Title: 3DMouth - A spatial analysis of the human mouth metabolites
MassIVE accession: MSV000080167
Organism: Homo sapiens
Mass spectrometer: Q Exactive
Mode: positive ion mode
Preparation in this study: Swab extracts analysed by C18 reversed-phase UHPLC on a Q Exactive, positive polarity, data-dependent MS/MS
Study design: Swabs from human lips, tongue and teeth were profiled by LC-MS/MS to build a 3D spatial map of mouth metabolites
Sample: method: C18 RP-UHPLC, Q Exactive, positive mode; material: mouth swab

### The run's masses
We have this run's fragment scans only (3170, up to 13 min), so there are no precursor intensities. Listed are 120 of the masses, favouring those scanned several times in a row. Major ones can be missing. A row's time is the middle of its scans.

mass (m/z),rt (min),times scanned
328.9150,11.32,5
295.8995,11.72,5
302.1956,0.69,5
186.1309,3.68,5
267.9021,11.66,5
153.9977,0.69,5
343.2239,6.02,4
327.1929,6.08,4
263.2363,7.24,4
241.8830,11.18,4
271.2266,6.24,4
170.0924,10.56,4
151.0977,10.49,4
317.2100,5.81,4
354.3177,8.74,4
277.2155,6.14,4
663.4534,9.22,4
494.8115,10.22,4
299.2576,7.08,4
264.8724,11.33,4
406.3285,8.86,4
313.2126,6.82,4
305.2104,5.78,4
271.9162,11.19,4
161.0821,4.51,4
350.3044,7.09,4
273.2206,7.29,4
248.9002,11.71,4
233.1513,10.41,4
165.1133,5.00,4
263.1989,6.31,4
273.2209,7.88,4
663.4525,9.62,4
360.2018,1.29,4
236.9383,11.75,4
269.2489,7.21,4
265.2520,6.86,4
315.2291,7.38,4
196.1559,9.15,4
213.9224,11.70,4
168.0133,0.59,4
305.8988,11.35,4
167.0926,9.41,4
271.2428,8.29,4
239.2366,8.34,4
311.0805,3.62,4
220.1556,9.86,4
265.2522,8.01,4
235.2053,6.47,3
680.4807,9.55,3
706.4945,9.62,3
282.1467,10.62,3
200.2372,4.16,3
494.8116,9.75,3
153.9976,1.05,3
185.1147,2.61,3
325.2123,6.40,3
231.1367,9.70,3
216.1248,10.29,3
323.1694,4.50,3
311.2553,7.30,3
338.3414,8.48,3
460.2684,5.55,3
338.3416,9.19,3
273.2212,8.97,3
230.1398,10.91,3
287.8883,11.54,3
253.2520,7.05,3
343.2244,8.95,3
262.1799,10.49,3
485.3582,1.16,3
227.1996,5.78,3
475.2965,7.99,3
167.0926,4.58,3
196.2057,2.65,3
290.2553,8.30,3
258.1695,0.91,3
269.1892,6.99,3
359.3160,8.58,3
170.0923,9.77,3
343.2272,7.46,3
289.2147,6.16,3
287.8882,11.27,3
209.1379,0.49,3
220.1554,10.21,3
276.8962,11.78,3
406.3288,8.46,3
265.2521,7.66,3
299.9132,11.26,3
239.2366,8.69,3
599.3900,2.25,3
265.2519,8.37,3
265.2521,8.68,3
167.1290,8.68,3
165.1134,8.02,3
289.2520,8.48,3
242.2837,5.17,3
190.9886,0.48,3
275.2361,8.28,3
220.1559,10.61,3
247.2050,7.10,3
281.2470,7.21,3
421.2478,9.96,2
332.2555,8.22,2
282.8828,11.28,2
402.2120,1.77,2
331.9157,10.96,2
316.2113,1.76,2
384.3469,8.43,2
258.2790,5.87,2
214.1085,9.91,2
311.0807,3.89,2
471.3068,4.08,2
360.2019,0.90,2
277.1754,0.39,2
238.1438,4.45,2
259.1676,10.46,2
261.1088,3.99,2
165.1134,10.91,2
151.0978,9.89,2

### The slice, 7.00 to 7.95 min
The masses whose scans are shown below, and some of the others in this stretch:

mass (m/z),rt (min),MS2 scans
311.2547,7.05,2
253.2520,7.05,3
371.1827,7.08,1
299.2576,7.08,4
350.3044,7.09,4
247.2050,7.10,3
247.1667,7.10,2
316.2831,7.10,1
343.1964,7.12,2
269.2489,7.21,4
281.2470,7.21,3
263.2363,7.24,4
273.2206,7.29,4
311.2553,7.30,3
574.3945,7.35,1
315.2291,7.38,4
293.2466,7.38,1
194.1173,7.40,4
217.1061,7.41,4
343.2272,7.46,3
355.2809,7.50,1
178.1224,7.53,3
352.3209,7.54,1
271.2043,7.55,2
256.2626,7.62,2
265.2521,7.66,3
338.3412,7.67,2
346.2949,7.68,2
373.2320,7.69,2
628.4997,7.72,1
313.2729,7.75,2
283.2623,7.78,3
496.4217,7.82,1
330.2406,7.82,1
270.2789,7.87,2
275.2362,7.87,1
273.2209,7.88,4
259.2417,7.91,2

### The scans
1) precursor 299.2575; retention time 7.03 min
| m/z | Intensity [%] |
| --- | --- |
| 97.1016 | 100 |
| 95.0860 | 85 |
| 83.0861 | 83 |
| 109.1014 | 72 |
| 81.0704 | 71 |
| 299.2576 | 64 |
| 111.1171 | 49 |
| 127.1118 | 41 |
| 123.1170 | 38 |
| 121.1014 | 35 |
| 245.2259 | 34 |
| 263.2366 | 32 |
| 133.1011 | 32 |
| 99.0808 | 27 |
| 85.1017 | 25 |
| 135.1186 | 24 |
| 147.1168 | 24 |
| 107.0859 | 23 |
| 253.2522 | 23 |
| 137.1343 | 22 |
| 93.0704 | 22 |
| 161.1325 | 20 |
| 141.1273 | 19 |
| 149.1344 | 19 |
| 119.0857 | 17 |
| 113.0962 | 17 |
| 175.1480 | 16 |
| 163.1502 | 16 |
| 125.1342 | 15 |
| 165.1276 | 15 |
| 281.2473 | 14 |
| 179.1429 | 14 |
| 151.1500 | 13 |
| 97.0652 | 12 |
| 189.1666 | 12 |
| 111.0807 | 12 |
The ion is C18H35O3+.
Peaks:
81.0704: C6H9+
83.0861: C6H11+
85.1017: C6H13+
93.0704: C7H9+
95.0860: C7H11+
97.0652: C6H9O+
97.1016: C7H13+
99.0808: C6H11O+
107.0859: C8H11+
109.1014: C8H13+
111.0807: C7H11O+
111.1171: C8H15+
113.0962: C7H13O+
119.0857: C9H11+
121.1014: C9H13+
123.1170: C9H15+
127.1118: C8H15O+
133.1011: C10H13+
141.1273: C9H17O+
147.1168: C11H15+
161.1325: C12H17+
281.2473: C18H33O2+ (H2O lost)
299.2576: C18H35O3+ (precursor)

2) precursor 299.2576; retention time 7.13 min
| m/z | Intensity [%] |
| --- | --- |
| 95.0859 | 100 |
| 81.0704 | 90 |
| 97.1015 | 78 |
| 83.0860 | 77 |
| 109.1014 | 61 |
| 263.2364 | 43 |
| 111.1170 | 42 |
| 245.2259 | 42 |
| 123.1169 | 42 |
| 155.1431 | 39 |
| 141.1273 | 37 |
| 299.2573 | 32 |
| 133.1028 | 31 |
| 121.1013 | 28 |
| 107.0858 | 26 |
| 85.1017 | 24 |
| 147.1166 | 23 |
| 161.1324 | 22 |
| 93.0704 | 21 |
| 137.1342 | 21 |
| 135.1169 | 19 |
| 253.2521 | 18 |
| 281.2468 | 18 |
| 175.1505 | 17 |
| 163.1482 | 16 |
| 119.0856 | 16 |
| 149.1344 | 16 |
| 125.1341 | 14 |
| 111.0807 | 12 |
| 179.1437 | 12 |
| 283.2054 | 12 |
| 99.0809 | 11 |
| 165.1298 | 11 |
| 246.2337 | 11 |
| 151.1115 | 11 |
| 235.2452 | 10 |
The ion is C18H35O3+.
Peaks:
81.0704: C6H9+
83.0860: C6H11+
85.1017: C6H13+
93.0704: C7H9+
95.0859: C7H11+
97.1015: C7H13+
99.0809: C6H11O+
107.0858: C8H11+
109.1014: C8H13+
111.0807: C7H11O+
111.1170: C8H15+
119.0856: C9H11+
121.1013: C9H13+
123.1169: C9H15+
135.1169: C10H15+
141.1273: C9H17O+
147.1166: C11H15+
151.1115: C10H15O+
155.1431: C10H19O+
161.1324: C12H17+
163.1482: C12H19+
299.2573: C18H35O3+ (precursor)

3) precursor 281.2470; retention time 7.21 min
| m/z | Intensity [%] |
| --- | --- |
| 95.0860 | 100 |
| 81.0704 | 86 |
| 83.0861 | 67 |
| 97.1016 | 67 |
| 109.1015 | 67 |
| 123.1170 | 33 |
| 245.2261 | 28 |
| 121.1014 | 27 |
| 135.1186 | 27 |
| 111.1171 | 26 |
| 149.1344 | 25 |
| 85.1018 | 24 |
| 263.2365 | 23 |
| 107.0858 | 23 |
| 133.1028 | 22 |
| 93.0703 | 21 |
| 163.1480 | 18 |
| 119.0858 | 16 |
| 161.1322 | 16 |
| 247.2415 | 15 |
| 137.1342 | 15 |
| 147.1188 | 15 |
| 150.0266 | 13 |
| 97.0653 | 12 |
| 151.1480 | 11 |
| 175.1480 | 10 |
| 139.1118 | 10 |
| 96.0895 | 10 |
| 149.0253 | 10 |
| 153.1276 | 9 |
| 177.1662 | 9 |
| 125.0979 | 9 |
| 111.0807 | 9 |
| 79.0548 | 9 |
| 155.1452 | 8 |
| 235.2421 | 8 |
The ion is C18H33O2+.
Peaks:
79.0548: C6H7+
81.0704: C6H9+
83.0861: C6H11+
85.1018: C6H13+
93.0703: C7H9+
95.0860: C7H11+
97.0653: C6H9O+
97.1016: C7H13+
107.0858: C8H11+
109.1015: C8H13+
111.0807: C7H11O+
111.1171: C8H15+
119.0858: C9H11+
121.1014: C9H13+
123.1170: C9H15+
139.1118: C9H15O+
151.1480: C11H19+
153.1276: C10H17O+
163.1480: C12H19+
235.2421: C17H31+ (CH2O2 lost)

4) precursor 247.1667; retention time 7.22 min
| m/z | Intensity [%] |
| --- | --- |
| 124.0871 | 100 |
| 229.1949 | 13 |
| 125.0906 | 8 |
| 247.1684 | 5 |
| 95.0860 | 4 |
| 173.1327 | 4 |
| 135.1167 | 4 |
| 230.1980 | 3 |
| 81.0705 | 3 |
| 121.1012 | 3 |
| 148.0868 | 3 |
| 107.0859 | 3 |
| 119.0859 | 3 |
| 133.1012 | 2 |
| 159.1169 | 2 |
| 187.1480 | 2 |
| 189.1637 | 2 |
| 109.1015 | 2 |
The ion is C12H19N6+.
Peaks:
95.0860: C7H11+
124.0871: C6H10N3+
247.1684: C12H19N6+ (precursor)

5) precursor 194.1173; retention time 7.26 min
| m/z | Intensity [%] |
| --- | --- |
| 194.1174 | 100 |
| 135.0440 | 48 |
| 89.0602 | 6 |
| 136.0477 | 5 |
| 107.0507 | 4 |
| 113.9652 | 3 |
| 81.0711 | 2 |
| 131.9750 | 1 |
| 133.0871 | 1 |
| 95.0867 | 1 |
The ion is C11H16NO2+.
Peaks:
135.0440: C8H7O2+ (C3H9N lost)
194.1174: C11H16NO2+ (precursor)

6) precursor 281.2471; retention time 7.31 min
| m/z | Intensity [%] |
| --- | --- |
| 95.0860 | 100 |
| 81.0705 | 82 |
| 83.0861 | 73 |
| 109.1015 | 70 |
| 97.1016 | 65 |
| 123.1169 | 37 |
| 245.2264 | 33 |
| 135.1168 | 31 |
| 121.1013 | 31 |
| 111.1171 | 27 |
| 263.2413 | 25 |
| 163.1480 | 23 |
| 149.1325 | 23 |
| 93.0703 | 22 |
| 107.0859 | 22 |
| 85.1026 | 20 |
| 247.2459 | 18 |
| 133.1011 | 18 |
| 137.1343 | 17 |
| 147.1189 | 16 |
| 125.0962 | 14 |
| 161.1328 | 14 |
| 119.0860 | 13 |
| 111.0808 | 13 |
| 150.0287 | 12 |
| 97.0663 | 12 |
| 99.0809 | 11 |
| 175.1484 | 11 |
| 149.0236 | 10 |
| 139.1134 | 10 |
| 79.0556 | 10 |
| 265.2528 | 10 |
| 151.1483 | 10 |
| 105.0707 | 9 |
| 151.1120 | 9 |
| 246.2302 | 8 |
The ion is C18H33O2+. Class: Fatty Acyls.
Peaks:
81.0705: C6H9+
83.0861: C6H11+
93.0703: C7H9+
95.0860: C7H11+
97.1016: C7H13+
99.0809: C6H11O+
105.0707: C8H9+
107.0859: C8H11+
109.1015: C8H13+
111.0808: C7H11O+
111.1171: C8H15+
119.0860: C9H11+
121.1013: C9H13+
123.1169: C9H15+
125.0962: C8H13O+
133.1011: C10H13+
135.1168: C10H15+
149.1325: C11H17+
151.1120: C10H15O+
151.1483: C11H19+
163.1480: C12H19+
245.2264: C18H29+ (2 H2O lost)

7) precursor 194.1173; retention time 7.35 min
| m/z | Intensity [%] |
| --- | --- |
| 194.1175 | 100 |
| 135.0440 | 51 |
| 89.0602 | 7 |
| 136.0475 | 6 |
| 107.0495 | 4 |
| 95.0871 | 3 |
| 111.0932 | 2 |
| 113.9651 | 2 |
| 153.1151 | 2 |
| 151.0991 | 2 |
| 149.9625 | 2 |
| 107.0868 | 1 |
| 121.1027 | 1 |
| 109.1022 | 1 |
The ion is C11H16NO2+.
Peaks:
107.0495: C7H7O+ (C4H9NO lost)
135.0440: C8H7O2+ (C3H9N lost)
194.1175: C11H16NO2+ (precursor)

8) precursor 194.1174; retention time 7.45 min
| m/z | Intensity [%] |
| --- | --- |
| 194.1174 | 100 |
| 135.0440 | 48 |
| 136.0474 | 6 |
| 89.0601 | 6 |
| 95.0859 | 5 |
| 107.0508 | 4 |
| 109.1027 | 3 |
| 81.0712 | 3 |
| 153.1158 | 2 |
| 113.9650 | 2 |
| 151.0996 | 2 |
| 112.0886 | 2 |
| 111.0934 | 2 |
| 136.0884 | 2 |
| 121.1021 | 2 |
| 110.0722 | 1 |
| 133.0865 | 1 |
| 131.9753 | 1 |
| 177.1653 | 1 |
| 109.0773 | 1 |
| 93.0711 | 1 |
The ion is C11H16NO2+.
Peaks:
95.0859: C7H11+ (C4H5NO2 lost)
135.0440: C8H7O2+ (C3H9N lost)
194.1174: C11H16NO2+ (precursor)

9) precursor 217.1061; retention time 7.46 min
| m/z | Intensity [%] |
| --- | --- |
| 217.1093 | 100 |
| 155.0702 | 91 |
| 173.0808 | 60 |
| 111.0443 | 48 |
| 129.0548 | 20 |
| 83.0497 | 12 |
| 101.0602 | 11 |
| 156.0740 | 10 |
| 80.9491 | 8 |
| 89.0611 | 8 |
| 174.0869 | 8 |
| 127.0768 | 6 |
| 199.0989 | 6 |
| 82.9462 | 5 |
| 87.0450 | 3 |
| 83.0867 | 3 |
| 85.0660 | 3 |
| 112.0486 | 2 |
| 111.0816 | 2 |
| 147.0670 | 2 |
The ion is C10H17O5+.
Peaks:
83.0497: C5H7O+
101.0602: C5H9O2+
111.0443: C6H7O2+
127.0768: C7H11O2+ (C3H6O3 lost)
129.0548: C6H9O3+ (C4H8O2 lost)
155.0702: C8H11O3+ (C2H6O2 lost)
173.0808: C8H13O4+ (C2H4O lost)
217.1093: C10H17O5+ (precursor)

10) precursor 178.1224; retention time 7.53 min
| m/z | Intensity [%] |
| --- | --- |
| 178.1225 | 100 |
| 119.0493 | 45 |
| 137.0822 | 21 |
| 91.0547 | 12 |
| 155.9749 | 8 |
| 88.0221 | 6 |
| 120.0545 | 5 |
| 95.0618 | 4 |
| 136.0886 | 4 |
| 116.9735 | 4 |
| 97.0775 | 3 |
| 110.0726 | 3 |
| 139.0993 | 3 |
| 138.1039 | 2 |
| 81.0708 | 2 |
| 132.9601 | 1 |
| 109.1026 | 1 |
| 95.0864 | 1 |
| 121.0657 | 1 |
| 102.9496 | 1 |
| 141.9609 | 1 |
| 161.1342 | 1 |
The ion is C11H16NO+.
Peaks:
81.0708: C6H9+ (C5H7NO lost)
91.0547: C7H7+ (C4H9NO lost)
119.0493: C8H7O+ (C3H9N lost)
178.1225: C11H16NO+ (precursor)

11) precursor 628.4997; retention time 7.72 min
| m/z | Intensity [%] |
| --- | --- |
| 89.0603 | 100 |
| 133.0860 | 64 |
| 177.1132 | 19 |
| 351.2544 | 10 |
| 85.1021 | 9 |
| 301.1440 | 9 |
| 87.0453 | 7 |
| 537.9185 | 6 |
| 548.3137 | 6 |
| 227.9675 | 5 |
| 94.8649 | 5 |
[M+NH4]+ of C32H66O10; a weak lead is CCCCCCCCCCCCCCOCCOCCOCCOCCOCCOCCOCCOCCOCCO or something close to it. Class: Organooxygen compounds.
Peaks:
85.1021: C6H13+
87.0453: C4H7O2+
89.0603: C4H9O2+
133.0860: C6H13O3+
177.1132: C8H17O4+

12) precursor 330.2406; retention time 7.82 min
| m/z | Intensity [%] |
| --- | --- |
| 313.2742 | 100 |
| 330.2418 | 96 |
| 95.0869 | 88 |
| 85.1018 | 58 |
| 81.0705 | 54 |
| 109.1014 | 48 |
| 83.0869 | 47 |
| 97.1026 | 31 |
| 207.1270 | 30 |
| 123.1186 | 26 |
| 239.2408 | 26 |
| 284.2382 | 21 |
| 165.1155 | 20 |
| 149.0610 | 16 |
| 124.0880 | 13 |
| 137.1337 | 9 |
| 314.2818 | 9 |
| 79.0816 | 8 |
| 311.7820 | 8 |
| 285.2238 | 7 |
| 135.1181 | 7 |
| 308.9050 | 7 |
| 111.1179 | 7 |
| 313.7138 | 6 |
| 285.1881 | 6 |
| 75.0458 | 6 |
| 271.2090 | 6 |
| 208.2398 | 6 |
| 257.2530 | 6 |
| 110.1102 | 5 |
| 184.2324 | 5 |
Low-mass fragments fit 137.1337 C10H17+, 111.1179 C8H15+, 109.1014 C8H13+, 85.1018 C6H13+, 81.0705 C6H9+. Formula: undetermined. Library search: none.

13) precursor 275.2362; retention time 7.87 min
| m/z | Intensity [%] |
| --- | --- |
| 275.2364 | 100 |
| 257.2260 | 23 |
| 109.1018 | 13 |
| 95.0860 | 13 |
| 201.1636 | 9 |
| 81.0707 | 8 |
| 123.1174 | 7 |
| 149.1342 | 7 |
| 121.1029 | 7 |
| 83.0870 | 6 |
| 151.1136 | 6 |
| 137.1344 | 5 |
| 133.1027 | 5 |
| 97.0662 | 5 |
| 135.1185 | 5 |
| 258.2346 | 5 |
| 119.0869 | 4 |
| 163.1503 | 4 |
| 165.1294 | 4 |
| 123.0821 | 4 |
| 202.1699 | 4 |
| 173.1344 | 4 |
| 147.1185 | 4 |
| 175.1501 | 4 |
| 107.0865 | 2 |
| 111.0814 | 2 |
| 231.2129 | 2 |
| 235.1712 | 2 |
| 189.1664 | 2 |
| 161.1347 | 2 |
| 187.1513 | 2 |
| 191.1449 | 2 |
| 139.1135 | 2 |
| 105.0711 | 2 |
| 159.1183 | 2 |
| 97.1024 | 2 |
Best ion formula, uncertain: C19H31O+. A better scan would help confirm this.

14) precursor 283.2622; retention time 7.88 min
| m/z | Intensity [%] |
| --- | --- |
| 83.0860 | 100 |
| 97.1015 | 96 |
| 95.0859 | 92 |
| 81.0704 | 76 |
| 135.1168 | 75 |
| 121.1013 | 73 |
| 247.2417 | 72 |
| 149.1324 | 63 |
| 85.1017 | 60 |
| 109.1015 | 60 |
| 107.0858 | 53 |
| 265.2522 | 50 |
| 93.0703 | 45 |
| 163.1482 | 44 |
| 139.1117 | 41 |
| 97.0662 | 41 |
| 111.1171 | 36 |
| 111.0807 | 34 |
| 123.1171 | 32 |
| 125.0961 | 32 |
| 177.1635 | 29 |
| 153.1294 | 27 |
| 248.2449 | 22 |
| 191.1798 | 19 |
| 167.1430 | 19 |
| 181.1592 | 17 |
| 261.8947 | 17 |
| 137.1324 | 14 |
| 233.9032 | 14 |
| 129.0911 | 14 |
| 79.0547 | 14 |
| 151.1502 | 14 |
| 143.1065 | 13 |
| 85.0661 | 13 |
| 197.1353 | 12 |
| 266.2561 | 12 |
Likely formula C18H34O2 ([M+H]+, ion C18H35O2+). Class: Fatty Acyls.
Peaks:
79.0547: C6H7+
81.0704: C6H9+
83.0860: C6H11+
85.1017: C6H13+
93.0703: C7H9+
95.0859: C7H11+
97.1015: C7H13+
107.0858: C8H11+
109.1015: C8H13+
111.0807: C7H11O+
111.1171: C8H15+
121.1013: C9H13+
123.1171: C9H15+
125.0961: C8H13O+
129.0911: C7H13O2+
135.1168: C10H15+
137.1324: C10H17+
139.1117: C9H15O+
143.1065: C8H15O2+
149.1324: C11H17+
167.1430: C11H19O+
181.1592: C12H21O+

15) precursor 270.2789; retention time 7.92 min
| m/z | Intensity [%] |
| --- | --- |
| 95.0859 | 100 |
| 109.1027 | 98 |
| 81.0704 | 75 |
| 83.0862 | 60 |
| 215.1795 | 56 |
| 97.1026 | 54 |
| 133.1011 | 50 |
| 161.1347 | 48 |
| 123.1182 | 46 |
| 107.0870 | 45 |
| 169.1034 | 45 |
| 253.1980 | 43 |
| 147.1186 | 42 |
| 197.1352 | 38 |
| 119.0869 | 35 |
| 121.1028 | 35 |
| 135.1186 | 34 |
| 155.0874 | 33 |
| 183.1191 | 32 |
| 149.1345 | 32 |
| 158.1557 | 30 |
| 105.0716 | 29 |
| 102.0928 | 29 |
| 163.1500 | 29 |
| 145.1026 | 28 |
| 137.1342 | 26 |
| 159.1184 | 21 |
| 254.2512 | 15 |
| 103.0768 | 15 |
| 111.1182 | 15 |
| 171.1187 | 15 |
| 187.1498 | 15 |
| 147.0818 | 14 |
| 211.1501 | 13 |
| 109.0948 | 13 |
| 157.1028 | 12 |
Low-mass fragments fit 83.0862 C6H11+. Formula: undetermined. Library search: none.

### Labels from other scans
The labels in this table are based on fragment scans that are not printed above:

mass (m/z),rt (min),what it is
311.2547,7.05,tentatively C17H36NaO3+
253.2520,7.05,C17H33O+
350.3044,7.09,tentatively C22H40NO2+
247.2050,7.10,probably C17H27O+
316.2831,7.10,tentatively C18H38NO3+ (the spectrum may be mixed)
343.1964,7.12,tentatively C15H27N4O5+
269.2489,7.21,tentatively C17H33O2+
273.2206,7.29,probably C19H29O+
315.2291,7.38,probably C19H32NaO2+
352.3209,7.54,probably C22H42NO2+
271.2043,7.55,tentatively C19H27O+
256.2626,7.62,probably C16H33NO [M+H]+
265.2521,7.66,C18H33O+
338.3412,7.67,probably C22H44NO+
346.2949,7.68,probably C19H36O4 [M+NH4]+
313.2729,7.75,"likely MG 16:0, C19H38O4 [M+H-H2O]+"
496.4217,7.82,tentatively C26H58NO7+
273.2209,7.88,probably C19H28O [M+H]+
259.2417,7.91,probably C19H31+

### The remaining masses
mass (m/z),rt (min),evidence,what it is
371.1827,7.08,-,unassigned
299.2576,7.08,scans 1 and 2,C18H35O3+
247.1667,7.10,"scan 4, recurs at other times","C12H19N6+ (perhaps background, or a peak's tail)"
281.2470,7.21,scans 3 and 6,C18H33O2+
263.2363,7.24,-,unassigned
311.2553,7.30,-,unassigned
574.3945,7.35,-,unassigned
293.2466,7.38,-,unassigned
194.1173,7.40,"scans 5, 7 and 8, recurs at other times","C11H16NO2+ (perhaps background, or a peak's tail)"
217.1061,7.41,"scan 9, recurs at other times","C10H17O5+ (perhaps background, or a peak's tail)"
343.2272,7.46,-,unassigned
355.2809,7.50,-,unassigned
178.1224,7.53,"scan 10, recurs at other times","C11H16NO+ (perhaps background, or a peak's tail)"
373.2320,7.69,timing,probably [M+2Na-H]+ of the molecule that gives 346.2949 (C19H36O4)
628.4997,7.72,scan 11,"tentatively CCCCCCCCCCCCCCOCCOCCOCCOCCOCCOCCOCCOCCOCCO or an isomer, C32H66O10 [M+NH4]+, usually a lab contaminant"
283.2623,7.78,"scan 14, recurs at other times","probably C18H34O2 [M+H]+ (perhaps background, or a peak's tail)"
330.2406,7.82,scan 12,unassigned
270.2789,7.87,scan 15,unassigned
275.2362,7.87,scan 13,tentatively C19H31O+

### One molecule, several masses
- At 7.68 min, 2 masses probably come from one molecule, C19H36O4: 346.2949 [M+NH4]+ and 373.2320 [M+2Na-H]+.